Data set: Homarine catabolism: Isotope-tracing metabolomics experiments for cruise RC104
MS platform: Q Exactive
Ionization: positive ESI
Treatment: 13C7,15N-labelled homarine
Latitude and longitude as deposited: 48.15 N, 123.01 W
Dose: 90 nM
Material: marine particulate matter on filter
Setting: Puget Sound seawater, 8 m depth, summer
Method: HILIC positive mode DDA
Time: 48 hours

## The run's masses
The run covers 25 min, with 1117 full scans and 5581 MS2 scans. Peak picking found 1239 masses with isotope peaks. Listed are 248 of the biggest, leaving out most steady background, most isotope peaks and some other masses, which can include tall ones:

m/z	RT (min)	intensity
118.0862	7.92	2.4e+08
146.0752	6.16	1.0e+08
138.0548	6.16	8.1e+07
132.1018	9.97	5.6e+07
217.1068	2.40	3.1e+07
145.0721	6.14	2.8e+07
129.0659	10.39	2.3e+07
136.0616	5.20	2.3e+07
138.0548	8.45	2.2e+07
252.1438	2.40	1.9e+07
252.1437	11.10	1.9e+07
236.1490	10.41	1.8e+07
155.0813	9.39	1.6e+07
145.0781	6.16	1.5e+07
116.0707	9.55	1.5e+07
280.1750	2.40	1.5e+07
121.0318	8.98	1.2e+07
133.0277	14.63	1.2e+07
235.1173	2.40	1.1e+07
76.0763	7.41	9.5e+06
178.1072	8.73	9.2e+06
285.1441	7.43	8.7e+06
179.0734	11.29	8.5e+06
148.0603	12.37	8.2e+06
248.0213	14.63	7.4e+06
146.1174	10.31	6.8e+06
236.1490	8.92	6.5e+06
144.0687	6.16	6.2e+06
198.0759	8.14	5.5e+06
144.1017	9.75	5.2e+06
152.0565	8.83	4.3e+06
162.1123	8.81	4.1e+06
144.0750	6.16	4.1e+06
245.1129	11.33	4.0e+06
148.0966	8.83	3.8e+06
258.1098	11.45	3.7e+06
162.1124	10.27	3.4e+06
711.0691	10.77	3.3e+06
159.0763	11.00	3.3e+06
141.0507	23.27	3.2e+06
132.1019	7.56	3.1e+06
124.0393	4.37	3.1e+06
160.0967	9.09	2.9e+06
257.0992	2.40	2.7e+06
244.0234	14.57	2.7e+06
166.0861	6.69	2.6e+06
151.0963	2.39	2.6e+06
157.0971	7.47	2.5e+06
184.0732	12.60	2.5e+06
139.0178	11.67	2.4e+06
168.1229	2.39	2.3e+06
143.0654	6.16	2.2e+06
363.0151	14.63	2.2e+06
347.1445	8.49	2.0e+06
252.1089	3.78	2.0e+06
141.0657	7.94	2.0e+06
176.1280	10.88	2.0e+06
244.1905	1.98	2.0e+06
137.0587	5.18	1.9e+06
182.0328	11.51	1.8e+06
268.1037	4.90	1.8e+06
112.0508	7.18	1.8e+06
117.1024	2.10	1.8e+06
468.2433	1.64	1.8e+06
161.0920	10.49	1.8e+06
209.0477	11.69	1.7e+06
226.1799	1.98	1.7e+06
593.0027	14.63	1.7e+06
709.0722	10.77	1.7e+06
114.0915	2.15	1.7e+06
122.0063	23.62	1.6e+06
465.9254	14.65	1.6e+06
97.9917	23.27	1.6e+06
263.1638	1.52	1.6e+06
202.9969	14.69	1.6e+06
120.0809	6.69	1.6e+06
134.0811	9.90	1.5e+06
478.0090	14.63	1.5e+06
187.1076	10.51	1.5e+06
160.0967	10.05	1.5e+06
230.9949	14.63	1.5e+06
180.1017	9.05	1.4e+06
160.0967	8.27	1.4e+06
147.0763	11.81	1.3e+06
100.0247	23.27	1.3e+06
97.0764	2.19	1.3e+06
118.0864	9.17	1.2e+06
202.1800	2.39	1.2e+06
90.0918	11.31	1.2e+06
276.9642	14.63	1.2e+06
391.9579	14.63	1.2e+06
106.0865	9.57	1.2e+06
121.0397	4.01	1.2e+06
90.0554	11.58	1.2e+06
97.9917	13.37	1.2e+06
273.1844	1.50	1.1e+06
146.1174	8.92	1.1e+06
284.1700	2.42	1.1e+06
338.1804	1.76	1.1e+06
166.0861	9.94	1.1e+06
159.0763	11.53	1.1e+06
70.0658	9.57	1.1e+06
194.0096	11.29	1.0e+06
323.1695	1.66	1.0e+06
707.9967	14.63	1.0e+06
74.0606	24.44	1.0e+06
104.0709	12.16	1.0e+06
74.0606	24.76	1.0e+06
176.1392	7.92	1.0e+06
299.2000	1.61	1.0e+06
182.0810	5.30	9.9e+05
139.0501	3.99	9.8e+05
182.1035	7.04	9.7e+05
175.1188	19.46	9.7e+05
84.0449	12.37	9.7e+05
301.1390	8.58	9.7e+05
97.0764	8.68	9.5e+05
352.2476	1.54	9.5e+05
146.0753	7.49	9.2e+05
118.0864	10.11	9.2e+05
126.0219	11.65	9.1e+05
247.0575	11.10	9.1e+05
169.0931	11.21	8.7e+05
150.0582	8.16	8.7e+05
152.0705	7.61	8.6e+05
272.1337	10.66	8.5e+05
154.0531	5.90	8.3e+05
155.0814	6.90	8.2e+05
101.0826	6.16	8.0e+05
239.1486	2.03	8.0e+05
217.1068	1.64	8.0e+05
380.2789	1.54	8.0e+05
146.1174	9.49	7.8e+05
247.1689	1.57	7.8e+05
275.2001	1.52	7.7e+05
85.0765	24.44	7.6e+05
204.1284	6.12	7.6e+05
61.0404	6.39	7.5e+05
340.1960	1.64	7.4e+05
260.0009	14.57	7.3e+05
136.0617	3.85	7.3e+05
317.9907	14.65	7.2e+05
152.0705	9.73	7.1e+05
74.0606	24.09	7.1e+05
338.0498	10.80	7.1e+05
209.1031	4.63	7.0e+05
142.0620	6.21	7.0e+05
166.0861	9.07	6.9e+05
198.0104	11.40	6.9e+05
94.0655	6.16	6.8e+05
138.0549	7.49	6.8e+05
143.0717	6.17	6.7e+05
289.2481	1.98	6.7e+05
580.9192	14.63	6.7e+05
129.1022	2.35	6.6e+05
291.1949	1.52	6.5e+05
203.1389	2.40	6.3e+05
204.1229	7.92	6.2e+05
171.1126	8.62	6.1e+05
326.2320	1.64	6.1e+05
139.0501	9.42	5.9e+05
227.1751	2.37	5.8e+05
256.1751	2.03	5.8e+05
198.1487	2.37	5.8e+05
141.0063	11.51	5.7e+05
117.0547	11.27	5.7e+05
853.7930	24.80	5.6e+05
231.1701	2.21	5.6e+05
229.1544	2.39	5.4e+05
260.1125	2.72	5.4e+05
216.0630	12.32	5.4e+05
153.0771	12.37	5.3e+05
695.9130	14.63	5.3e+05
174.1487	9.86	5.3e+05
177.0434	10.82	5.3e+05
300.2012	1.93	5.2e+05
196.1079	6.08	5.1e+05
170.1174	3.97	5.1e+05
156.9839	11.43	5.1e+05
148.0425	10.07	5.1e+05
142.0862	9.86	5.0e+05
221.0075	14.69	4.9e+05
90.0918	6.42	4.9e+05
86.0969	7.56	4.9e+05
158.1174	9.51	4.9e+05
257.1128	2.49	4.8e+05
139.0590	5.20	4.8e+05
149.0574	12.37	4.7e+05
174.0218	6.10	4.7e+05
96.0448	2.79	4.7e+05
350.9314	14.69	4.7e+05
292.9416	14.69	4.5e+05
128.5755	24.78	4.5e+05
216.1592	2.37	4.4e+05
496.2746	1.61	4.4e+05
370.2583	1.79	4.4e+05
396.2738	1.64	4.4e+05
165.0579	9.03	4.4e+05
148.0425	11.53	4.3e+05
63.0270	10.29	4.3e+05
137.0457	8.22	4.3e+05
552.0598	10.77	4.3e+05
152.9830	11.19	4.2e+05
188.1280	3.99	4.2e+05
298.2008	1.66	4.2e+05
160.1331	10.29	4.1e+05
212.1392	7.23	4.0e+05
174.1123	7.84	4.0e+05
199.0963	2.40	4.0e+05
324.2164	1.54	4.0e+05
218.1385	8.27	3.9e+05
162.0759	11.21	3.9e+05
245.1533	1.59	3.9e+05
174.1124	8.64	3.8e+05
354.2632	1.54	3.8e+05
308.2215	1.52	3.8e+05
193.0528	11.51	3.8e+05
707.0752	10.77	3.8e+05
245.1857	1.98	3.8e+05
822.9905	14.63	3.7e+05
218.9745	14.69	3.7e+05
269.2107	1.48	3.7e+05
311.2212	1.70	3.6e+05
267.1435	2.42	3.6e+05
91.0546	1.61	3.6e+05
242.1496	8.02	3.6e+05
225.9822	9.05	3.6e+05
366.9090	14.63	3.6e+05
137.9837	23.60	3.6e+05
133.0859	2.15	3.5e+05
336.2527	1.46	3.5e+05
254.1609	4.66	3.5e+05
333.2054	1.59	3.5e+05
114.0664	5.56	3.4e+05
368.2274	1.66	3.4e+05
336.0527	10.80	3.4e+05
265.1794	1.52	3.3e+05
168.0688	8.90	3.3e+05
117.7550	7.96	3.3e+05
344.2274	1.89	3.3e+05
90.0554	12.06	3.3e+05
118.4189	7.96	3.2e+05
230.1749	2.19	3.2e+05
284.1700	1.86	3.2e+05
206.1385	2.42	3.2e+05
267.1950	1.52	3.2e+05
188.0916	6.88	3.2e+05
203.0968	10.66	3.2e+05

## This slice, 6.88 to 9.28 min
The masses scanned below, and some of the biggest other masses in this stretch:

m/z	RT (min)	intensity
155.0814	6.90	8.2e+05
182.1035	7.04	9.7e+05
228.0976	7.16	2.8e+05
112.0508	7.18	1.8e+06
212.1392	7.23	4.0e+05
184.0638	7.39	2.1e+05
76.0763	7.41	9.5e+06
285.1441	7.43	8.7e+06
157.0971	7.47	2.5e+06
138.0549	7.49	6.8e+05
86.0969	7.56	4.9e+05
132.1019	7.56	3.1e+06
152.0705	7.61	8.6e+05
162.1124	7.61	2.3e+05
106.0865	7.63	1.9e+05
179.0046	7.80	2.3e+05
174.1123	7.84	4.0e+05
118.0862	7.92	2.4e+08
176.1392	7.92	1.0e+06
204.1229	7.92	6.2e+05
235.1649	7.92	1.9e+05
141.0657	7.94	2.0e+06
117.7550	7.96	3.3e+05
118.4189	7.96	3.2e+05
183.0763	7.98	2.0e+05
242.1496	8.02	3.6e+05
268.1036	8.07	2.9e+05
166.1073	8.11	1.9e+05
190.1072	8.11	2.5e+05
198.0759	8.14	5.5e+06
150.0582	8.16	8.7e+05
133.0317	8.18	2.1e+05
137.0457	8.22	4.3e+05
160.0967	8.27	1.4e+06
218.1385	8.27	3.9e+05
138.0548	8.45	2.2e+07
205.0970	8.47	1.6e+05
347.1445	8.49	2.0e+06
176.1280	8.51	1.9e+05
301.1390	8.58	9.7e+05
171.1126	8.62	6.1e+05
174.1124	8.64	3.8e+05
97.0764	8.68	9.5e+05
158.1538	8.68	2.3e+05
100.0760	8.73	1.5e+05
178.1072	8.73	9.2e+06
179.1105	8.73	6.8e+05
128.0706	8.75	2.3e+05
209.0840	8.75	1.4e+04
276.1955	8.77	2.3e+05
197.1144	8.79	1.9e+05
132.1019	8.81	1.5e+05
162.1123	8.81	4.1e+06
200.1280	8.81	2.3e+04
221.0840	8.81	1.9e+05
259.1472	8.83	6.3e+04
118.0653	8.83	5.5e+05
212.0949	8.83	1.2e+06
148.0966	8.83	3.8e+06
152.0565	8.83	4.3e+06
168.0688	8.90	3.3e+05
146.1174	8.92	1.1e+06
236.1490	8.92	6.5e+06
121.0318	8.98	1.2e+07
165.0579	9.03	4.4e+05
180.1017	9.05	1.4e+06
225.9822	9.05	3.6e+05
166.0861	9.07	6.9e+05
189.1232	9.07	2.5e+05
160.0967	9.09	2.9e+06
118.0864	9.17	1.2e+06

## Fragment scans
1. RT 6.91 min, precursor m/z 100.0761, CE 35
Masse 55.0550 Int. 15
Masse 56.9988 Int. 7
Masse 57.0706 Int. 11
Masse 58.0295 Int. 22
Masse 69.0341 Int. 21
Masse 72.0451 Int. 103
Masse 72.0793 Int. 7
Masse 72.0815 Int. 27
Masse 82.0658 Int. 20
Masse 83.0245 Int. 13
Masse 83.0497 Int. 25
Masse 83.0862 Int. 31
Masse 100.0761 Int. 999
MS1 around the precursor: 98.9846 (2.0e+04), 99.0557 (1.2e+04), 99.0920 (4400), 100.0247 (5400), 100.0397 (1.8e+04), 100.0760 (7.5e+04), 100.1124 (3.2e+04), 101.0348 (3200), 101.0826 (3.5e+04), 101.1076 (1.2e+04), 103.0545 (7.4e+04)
Likely formula C5H9NO ([M+H]+, ion C5H10NO+).
Chance of each structure for C5H9NO [M+H]+: Butyl isocyanate, CCCCN=C=O, p=16% | 4-ethylazetidin-2-one, CCC1CC(=O)N1, p=7% | not listed, p=77%

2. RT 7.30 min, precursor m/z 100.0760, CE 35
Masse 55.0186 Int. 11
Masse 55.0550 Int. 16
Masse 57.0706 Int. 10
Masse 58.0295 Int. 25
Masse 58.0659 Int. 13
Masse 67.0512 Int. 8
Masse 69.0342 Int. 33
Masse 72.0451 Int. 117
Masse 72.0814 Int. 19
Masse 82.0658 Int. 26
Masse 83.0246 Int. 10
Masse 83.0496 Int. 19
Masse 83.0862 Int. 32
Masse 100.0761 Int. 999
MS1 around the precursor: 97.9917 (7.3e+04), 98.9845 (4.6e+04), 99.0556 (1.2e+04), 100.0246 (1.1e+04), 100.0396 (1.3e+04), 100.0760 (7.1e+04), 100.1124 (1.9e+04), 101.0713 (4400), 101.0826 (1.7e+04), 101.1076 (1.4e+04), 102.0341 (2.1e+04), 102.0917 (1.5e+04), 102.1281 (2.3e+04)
Likely formula C5H9NO ([M+H]+, ion C5H10NO+).
Chance of each structure for C5H9NO [M+H]+: Butyl isocyanate, CCCCN=C=O, p=17% | 4-ethylazetidin-2-one, CCC1CC(=O)N1, p=7% | not listed, p=76%

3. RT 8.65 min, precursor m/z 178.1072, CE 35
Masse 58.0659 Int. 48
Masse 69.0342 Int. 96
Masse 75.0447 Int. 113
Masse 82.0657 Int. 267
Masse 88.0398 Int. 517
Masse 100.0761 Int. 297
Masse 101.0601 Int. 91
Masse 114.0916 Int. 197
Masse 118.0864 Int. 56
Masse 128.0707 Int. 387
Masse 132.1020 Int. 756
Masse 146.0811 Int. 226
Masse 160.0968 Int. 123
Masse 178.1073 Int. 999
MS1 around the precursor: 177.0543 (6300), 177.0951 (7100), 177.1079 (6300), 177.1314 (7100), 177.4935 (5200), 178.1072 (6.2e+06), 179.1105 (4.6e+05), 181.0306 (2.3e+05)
Likely formula C7H15NO4 ([M+H]+, ion C7H16NO4+).

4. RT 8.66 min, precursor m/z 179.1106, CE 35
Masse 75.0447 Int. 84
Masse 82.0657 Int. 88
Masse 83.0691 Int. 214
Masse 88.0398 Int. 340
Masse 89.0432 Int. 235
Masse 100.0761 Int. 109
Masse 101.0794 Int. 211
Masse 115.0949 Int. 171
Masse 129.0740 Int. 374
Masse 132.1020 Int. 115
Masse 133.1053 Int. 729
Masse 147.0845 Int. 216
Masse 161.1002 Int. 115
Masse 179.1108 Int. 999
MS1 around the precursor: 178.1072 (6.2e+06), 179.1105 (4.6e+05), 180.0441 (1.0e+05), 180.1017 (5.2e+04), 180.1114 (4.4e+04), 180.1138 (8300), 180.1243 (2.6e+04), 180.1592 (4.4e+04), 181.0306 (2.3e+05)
Ion formula C7H16NO4+; adduct and structure open. What was isolated is the M+1 isotope of that ion.

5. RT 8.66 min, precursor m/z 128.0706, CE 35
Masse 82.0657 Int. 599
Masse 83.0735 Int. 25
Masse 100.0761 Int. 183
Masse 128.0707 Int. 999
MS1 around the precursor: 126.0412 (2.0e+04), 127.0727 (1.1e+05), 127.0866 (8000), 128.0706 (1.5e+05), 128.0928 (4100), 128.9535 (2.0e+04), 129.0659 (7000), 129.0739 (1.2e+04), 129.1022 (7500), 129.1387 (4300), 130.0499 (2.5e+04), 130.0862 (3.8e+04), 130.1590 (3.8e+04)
Elutes with scan 3, whose fragments include this mass, so it may be a piece broken off in the ion source. Without that clue: Ion formula C6H10NO2+; adduct and structure open.

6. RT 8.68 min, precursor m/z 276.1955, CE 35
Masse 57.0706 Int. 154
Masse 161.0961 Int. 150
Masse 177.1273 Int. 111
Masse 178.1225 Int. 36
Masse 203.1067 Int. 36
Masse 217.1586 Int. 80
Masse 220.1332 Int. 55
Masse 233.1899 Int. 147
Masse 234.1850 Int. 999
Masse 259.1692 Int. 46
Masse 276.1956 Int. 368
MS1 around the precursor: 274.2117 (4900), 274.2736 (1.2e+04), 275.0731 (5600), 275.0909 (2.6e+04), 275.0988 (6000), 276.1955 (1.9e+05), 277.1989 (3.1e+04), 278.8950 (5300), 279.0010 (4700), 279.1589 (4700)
Ion formula C17H26NO2+; adduct and structure open.
Chance of each structure for C17H25NO2 [M+H]+: CC(C)(C)c1cc(C2CC(=O)N2)cc(C(C)(C)C)c1O (in silico), p=10% | 3-(3,5-ditert-butyl-2-hydroxyphenyl)prop-2-enamide, CC(C)(C)c1cc(C=CC(N)=O)c(O)c(C(C)(C)C)c1, p=3% | not listed, p=87%

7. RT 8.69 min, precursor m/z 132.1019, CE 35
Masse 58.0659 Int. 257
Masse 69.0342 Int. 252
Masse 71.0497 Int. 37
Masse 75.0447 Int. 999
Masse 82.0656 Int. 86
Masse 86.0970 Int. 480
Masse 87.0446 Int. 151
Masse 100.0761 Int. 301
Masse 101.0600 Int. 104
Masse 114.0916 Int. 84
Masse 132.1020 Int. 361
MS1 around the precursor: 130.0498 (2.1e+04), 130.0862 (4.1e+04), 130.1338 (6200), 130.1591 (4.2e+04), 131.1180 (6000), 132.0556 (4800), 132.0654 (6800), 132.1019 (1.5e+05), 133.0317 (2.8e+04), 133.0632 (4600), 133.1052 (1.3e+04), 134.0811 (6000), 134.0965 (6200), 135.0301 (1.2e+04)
Ion formula C6H14NO2+; adduct and structure open.

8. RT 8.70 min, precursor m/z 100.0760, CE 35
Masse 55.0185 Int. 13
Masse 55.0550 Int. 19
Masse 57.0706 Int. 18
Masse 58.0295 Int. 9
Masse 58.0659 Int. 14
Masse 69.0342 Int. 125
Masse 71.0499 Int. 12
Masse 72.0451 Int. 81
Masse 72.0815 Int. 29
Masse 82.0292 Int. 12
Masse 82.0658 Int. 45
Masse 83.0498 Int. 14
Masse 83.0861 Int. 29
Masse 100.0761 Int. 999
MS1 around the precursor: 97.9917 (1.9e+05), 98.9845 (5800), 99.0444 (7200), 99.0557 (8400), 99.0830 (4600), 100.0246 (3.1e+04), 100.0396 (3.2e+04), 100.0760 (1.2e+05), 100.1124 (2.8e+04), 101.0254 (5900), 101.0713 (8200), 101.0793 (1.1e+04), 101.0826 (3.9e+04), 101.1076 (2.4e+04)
Likely formula C5H9NO ([M+H]+, ion C5H10NO+).
Chance of each structure for C5H9NO [M+H]+: Butyl isocyanate, CCCCN=C=O, p=16% | 4-ethylazetidin-2-one, CCC1CC(=O)N1, p=7% | not listed, p=77%

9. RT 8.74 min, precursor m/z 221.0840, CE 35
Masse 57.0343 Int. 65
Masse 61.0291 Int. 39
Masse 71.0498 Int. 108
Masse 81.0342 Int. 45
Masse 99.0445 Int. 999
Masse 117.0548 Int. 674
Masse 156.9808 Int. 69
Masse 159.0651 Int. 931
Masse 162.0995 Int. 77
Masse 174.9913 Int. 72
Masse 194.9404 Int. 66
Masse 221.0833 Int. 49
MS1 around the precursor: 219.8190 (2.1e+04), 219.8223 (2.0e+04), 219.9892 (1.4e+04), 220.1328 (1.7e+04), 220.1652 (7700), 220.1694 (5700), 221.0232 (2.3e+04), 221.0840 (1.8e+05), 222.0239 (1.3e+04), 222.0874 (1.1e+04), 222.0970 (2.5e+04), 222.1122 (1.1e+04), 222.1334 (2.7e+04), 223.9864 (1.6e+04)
Likely formula C9H17O4S ([M]+, ion C9H17O4S+).
Chance of each structure for C9H17O4S [M]+: CC(=O)OC(CC[S+](C)C)CC(=O)O (in silico), p=9% | CC(=O)OCC(C[S+](C)C)OC(C)=O (in silico), p=5% | COC(=O)CC(C[S+](C)C)OC(C)=O (in silico), p=4% | not listed, p=82%

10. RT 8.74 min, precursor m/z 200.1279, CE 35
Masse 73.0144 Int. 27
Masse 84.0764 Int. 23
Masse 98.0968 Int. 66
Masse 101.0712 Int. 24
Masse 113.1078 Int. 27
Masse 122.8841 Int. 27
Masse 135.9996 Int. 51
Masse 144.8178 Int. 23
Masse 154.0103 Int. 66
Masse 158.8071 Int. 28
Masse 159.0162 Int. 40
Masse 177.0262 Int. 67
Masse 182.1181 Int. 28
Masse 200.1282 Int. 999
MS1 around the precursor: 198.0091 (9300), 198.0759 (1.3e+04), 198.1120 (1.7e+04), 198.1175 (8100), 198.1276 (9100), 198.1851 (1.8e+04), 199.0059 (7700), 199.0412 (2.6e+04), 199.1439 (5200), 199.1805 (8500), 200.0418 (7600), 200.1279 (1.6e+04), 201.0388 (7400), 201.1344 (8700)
Tentative composition C10H18NO3+.

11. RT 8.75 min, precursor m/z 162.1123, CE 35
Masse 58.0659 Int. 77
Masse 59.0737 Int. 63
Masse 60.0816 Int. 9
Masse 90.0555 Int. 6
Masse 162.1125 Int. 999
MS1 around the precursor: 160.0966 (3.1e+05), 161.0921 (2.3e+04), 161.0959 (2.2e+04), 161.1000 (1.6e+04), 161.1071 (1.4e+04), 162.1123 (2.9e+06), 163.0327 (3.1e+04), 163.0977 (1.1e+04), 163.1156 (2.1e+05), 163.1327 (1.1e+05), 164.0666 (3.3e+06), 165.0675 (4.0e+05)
Ion formula C7H16NO3+; adduct and structure open.

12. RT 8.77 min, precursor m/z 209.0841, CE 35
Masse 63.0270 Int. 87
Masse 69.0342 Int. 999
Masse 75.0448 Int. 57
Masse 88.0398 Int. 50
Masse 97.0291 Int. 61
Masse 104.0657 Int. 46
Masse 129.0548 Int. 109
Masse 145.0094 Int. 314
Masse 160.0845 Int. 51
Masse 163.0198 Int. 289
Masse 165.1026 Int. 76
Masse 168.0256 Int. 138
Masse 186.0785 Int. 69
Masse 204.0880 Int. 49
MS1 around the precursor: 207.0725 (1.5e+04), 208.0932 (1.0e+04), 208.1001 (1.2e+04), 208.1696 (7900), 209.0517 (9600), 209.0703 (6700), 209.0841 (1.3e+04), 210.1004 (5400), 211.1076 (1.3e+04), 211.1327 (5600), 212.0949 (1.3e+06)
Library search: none. Formula: undetermined. The spectrum may be mixed.

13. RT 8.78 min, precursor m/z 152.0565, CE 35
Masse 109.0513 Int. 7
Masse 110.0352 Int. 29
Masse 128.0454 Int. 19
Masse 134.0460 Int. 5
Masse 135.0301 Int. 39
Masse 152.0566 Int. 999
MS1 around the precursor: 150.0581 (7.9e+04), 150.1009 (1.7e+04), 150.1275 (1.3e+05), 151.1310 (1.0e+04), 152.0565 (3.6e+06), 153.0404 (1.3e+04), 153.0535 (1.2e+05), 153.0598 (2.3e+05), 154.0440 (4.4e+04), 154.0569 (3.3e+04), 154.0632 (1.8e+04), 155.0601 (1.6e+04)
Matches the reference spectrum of guanine. Formula C5H5N5O, ion [M+H]+, structure Oc1nc(=N)[nH]c2[nH]cnc12. Isomers are not excluded.

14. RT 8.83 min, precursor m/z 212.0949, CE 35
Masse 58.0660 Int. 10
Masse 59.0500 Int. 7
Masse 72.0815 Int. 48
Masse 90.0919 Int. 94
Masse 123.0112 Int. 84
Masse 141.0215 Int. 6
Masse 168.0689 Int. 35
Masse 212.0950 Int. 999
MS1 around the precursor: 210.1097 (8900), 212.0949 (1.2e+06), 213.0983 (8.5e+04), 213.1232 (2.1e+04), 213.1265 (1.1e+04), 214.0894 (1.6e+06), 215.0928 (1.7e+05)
Ion formula C7H18NO4S+; adduct and structure open.

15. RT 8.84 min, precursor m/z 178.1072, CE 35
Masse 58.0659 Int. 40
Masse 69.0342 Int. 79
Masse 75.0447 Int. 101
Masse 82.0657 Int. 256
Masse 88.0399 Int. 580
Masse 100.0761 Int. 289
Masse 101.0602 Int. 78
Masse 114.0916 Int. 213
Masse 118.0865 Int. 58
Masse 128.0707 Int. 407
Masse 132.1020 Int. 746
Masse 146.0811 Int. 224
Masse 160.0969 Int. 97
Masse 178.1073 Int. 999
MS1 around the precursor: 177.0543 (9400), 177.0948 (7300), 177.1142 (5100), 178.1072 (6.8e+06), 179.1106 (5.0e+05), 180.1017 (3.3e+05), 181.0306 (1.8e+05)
Likely formula C7H15NO4 ([M+H]+, ion C7H16NO4+).

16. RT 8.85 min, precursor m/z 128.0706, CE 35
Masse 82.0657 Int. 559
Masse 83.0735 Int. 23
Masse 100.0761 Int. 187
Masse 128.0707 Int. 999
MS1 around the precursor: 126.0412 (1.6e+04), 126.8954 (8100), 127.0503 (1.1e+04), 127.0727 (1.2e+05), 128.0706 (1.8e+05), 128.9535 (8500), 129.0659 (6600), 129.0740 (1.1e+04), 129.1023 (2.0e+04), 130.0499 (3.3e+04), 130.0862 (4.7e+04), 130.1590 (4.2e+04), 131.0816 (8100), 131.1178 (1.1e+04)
This mass peaks at the same time as that of scan 3, whose fragments include this mass, so it may be a piece formed before the scan. Going by this scan only: Ion formula C6H10NO2+; adduct and structure open.

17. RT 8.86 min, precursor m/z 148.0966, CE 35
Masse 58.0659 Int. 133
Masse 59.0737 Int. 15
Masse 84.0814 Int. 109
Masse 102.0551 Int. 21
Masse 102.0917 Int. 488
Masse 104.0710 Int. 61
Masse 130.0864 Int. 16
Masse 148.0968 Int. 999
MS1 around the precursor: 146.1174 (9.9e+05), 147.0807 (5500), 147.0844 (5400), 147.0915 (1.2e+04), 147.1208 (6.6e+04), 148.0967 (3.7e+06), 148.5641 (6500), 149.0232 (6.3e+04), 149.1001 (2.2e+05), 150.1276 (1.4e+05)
Ion formula C6H14NO3+; adduct and structure open. Class: Carboxylic acids and derivatives.

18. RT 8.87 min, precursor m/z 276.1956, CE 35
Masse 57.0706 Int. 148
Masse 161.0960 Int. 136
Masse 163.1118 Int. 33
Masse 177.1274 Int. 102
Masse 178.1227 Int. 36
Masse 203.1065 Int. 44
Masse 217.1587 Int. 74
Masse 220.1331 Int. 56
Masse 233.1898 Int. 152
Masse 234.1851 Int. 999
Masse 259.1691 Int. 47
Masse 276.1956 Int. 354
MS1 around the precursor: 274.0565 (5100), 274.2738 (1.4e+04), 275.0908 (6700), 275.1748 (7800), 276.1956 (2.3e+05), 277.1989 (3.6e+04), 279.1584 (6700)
Ion formula C17H26NO2+; adduct and structure open.
Chance of each structure for C17H25NO2 [M+H]+: CC(C)(C)c1cc(C2CC(=O)N2)cc(C(C)(C)C)c1O (in silico), p=10% | 3-(3,5-ditert-butyl-2-hydroxyphenyl)prop-2-enamide, CC(C)(C)c1cc(C=CC(N)=O)c(O)c(C(C)(C)C)c1, p=3% | not listed, p=87%

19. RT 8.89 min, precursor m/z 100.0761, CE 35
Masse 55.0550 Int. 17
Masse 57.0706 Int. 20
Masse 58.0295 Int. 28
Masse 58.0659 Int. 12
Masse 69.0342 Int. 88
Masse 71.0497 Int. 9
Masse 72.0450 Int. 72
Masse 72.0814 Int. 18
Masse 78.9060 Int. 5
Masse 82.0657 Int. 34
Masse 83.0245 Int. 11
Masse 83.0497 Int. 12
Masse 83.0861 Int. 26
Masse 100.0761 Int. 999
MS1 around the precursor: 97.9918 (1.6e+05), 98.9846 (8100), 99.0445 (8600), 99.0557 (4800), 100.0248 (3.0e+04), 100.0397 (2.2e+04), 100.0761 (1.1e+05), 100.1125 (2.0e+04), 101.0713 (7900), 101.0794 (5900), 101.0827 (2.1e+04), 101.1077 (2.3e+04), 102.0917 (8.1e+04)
Likely formula C5H9NO ([M+H]+, ion C5H10NO+).
Chance of each structure for C5H9NO [M+H]+: Butyl isocyanate, CCCCN=C=O, p=16% | 4-ethylazetidin-2-one, CCC1CC(=O)N1, p=7% | not listed, p=77%

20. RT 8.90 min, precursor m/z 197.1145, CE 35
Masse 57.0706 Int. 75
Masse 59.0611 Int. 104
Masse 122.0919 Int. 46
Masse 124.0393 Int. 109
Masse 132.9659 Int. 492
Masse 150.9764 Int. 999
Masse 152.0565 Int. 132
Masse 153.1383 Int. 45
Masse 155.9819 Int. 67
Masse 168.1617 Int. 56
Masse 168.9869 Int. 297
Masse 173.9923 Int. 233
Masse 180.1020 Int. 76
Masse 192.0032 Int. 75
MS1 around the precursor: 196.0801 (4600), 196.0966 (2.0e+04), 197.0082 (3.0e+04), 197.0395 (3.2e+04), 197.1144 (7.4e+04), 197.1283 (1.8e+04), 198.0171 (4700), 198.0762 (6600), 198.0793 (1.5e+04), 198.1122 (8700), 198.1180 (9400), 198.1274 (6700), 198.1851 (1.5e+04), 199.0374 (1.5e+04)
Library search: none. Formula: undetermined. Fragments with one fitting formula: 124.0393 C6H6NO2+. The spectrum may be mixed.

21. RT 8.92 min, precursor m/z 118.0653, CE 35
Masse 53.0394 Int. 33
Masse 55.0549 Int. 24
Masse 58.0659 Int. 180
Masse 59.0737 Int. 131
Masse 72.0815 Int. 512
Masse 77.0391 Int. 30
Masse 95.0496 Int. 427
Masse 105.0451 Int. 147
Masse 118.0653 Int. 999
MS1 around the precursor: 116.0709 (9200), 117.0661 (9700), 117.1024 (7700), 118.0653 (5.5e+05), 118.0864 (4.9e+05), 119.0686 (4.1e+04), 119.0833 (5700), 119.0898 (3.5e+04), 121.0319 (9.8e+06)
Ion formula C8H8N+; adduct and structure open.

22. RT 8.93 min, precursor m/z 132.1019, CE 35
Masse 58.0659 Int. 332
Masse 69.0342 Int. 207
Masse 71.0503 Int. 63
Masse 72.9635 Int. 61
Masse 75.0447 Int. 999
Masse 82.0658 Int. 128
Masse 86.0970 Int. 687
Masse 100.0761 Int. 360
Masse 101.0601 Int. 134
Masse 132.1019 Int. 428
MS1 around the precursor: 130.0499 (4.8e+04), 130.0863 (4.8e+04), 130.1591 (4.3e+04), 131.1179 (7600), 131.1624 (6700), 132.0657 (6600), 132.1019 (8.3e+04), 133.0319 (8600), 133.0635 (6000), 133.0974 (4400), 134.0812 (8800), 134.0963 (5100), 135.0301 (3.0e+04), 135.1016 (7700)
Likely formula C6H13NO2 ([M+H]+, ion C6H14NO2+).

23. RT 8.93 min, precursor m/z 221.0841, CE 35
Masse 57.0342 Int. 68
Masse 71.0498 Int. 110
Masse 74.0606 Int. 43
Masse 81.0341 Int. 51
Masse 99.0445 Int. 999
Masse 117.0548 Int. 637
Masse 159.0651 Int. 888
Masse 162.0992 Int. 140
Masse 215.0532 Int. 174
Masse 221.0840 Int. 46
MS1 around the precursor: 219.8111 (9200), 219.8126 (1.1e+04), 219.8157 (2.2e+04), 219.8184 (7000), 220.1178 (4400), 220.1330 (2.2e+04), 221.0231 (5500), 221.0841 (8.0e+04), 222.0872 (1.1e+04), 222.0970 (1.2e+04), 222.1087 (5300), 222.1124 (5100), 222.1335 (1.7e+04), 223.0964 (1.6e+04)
Likely formula C9H17O4S ([M]+, ion C9H17O4S+).
Chance of each structure for C9H17O4S [M]+: CC(=O)OC(CC[S+](C)C)CC(=O)O (in silico), p=9% | CC(=O)OCC(C[S+](C)C)OC(C)=O (in silico), p=5% | COC(=O)CC(C[S+](C)C)OC(C)=O (in silico), p=4% | not listed, p=82%

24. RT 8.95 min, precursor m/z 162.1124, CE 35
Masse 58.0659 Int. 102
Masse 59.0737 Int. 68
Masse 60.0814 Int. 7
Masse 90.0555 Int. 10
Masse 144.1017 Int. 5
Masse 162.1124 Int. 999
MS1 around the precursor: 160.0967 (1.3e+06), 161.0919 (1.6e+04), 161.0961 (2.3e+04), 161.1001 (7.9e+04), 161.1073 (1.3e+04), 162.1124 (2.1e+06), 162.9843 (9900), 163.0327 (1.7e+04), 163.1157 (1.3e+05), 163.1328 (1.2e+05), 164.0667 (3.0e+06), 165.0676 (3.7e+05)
Ion formula C7H16NO3+; adduct and structure open.

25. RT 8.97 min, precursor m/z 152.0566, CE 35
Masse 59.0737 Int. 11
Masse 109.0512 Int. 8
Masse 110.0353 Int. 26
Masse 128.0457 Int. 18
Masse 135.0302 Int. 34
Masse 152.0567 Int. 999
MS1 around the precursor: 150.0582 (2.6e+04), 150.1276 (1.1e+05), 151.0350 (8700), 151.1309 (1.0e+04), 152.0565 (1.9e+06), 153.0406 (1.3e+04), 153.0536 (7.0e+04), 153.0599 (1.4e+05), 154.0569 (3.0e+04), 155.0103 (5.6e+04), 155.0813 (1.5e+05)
Ion formula C5H6N5O+; adduct and structure open.

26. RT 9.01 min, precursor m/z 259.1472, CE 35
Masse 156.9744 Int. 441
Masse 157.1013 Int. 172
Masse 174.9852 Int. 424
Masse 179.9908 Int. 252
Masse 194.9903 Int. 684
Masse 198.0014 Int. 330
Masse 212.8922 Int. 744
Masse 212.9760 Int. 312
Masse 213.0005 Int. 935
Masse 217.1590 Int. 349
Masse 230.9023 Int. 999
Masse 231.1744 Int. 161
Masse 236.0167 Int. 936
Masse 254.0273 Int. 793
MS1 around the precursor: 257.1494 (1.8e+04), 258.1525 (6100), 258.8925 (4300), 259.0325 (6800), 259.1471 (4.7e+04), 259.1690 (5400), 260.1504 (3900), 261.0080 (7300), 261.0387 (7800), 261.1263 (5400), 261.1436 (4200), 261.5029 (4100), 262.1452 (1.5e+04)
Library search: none. Formula: undetermined. Fragments with one fitting formula: 157.1013 C12H13+.

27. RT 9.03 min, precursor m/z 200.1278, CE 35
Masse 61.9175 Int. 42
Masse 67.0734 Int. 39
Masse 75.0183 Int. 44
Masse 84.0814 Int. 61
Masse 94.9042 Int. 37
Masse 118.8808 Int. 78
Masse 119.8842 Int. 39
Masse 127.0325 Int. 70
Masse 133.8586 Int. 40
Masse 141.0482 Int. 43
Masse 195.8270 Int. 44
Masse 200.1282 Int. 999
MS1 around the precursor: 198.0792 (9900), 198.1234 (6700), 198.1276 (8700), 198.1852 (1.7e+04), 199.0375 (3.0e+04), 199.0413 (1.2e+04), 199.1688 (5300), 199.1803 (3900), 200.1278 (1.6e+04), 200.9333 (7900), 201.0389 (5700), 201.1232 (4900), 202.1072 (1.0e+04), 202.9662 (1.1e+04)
Tentative composition C10H18NO3+. This scan alone may not settle the call.

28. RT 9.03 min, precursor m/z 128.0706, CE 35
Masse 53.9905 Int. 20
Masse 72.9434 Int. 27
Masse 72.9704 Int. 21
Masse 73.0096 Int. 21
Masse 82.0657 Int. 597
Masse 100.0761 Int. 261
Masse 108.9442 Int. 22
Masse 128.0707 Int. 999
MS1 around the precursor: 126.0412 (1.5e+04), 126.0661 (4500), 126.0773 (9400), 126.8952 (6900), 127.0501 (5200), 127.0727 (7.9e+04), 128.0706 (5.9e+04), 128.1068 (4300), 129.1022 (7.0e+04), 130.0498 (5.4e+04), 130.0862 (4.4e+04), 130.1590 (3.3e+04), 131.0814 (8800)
This mass peaks at the same time as that of scan 3, which has this ion among its fragments, so it may be a piece broken off in the ion source. From this scan alone: Ion formula C6H10NO2+; adduct and structure open.
Chance of each structure for C6H9NO2 [M+H]+: 3,5-dimethyl-2,3-dihydro-1,4-oxazin-6-one, CC1=NC(C)COC1=O, p=11% | 2-azabicyclo[3.1.0]hexan-1-yl formate, O=COC12CC1CCN2, p=4% | not listed, p=85%

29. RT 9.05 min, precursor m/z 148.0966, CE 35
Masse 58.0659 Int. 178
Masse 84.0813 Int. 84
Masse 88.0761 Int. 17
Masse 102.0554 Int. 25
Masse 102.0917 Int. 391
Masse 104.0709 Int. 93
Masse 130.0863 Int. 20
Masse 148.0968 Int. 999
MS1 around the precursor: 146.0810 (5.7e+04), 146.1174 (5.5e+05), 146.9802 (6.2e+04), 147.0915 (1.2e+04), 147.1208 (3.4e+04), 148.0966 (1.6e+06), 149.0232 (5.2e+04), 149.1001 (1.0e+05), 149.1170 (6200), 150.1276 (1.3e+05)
Ion formula C6H14NO3+; adduct and structure open.

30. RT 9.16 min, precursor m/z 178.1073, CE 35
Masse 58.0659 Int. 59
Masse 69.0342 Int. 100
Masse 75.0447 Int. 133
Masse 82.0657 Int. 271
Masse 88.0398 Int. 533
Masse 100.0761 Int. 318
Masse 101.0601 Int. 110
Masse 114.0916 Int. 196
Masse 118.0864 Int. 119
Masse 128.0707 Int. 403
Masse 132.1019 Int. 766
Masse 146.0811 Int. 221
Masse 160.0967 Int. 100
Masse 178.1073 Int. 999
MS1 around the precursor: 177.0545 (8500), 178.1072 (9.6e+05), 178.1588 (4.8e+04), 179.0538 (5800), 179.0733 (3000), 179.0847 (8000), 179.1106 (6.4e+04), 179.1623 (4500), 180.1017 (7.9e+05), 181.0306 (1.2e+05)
Likely formula C7H15NO4 ([M+H]+, ion C7H16NO4+).

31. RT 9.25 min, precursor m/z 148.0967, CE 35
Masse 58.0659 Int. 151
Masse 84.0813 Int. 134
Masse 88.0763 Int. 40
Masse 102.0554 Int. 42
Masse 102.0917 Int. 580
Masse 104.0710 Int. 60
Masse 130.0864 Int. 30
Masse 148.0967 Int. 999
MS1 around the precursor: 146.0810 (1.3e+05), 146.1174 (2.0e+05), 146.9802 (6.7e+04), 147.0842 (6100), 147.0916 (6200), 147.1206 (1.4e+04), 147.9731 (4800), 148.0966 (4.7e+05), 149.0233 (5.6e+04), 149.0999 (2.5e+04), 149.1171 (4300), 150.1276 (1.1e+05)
Ion formula C6H14NO3+; adduct and structure open.

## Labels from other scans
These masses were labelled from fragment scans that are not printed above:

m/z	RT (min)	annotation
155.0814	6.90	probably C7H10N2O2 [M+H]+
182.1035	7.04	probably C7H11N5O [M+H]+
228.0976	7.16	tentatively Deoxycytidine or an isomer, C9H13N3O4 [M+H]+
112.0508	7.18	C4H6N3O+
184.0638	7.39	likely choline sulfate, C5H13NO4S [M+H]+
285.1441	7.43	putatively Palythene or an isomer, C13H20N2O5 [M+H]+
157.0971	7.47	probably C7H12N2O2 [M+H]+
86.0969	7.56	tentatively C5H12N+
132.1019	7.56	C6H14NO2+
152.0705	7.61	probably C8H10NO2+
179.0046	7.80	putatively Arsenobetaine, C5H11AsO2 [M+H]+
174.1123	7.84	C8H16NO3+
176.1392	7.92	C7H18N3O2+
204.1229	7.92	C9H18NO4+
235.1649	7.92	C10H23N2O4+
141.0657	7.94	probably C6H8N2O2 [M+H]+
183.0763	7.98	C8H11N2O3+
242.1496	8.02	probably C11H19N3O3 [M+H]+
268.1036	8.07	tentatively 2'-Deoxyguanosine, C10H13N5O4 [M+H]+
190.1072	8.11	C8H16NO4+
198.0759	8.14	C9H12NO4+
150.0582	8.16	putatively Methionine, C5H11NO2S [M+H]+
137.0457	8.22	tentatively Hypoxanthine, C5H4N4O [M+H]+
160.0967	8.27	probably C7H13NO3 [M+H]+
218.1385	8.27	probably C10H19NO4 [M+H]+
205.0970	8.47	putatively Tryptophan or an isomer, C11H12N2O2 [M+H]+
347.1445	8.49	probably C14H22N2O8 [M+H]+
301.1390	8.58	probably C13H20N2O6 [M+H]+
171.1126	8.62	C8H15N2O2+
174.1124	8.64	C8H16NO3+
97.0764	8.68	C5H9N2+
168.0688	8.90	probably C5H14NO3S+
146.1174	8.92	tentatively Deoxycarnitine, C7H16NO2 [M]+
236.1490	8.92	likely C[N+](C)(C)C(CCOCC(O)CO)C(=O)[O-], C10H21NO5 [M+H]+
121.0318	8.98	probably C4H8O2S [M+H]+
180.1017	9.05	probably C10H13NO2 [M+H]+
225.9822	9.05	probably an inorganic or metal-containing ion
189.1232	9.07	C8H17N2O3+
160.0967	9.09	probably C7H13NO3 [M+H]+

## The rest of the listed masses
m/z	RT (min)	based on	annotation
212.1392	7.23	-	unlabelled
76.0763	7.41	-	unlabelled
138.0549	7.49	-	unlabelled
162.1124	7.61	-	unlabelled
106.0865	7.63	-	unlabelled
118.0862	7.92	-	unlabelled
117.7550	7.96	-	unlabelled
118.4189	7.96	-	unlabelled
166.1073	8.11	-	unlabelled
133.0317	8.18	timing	probably [M+H-NH3]+ of the molecule that gives 150.0582 (putatively Methionine)
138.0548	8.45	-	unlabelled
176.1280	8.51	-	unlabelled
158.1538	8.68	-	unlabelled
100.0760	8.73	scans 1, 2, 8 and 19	probably C5H9NO [M+H]+
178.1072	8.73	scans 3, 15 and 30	probably C7H15NO4 [M+H]+
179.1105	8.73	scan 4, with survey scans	probably an isotope peak of 178.1072
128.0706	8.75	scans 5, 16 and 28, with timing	C6H10NO2+, probably an in-source fragment of the molecule that gives 178.1072 (C7H15NO4)
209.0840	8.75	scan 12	unlabelled
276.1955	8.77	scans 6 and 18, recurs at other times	C17H26NO2+ (perhaps background, or a peak's tail)
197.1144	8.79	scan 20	unlabelled
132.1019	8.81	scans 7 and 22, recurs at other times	probably C6H13NO2 [M+H]+ (perhaps background, or a peak's tail)
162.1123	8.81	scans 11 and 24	C7H16NO3+
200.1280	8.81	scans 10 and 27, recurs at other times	tentatively C10H18NO3+ (perhaps background, or a peak's tail)
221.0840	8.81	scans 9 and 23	probably C9H17O4S [M]+
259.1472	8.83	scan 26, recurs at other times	unlabelled (perhaps background, or a peak's tail)
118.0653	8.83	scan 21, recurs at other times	probably C8H8N+ (perhaps background, or a peak's tail)
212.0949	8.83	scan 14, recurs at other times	C7H18NO4S+ (perhaps background, or a peak's tail)
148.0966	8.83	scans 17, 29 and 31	C6H14NO3+
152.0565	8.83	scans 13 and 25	putatively guanine, C5H5N5O [M+H]+
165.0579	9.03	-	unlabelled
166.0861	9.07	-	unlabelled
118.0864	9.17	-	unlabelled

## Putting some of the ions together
- At 8.16 min, 2 masses probably come from one molecule, putatively Methionine (C5H11NO2S): 150.0582 [M+H]+ and 133.0317 [M+H-NH3]+.
- At 8.73 min, 2 masses probably come from one molecule, C7H15NO4: 178.1072 [M+H]+ and 128.0706 fragment.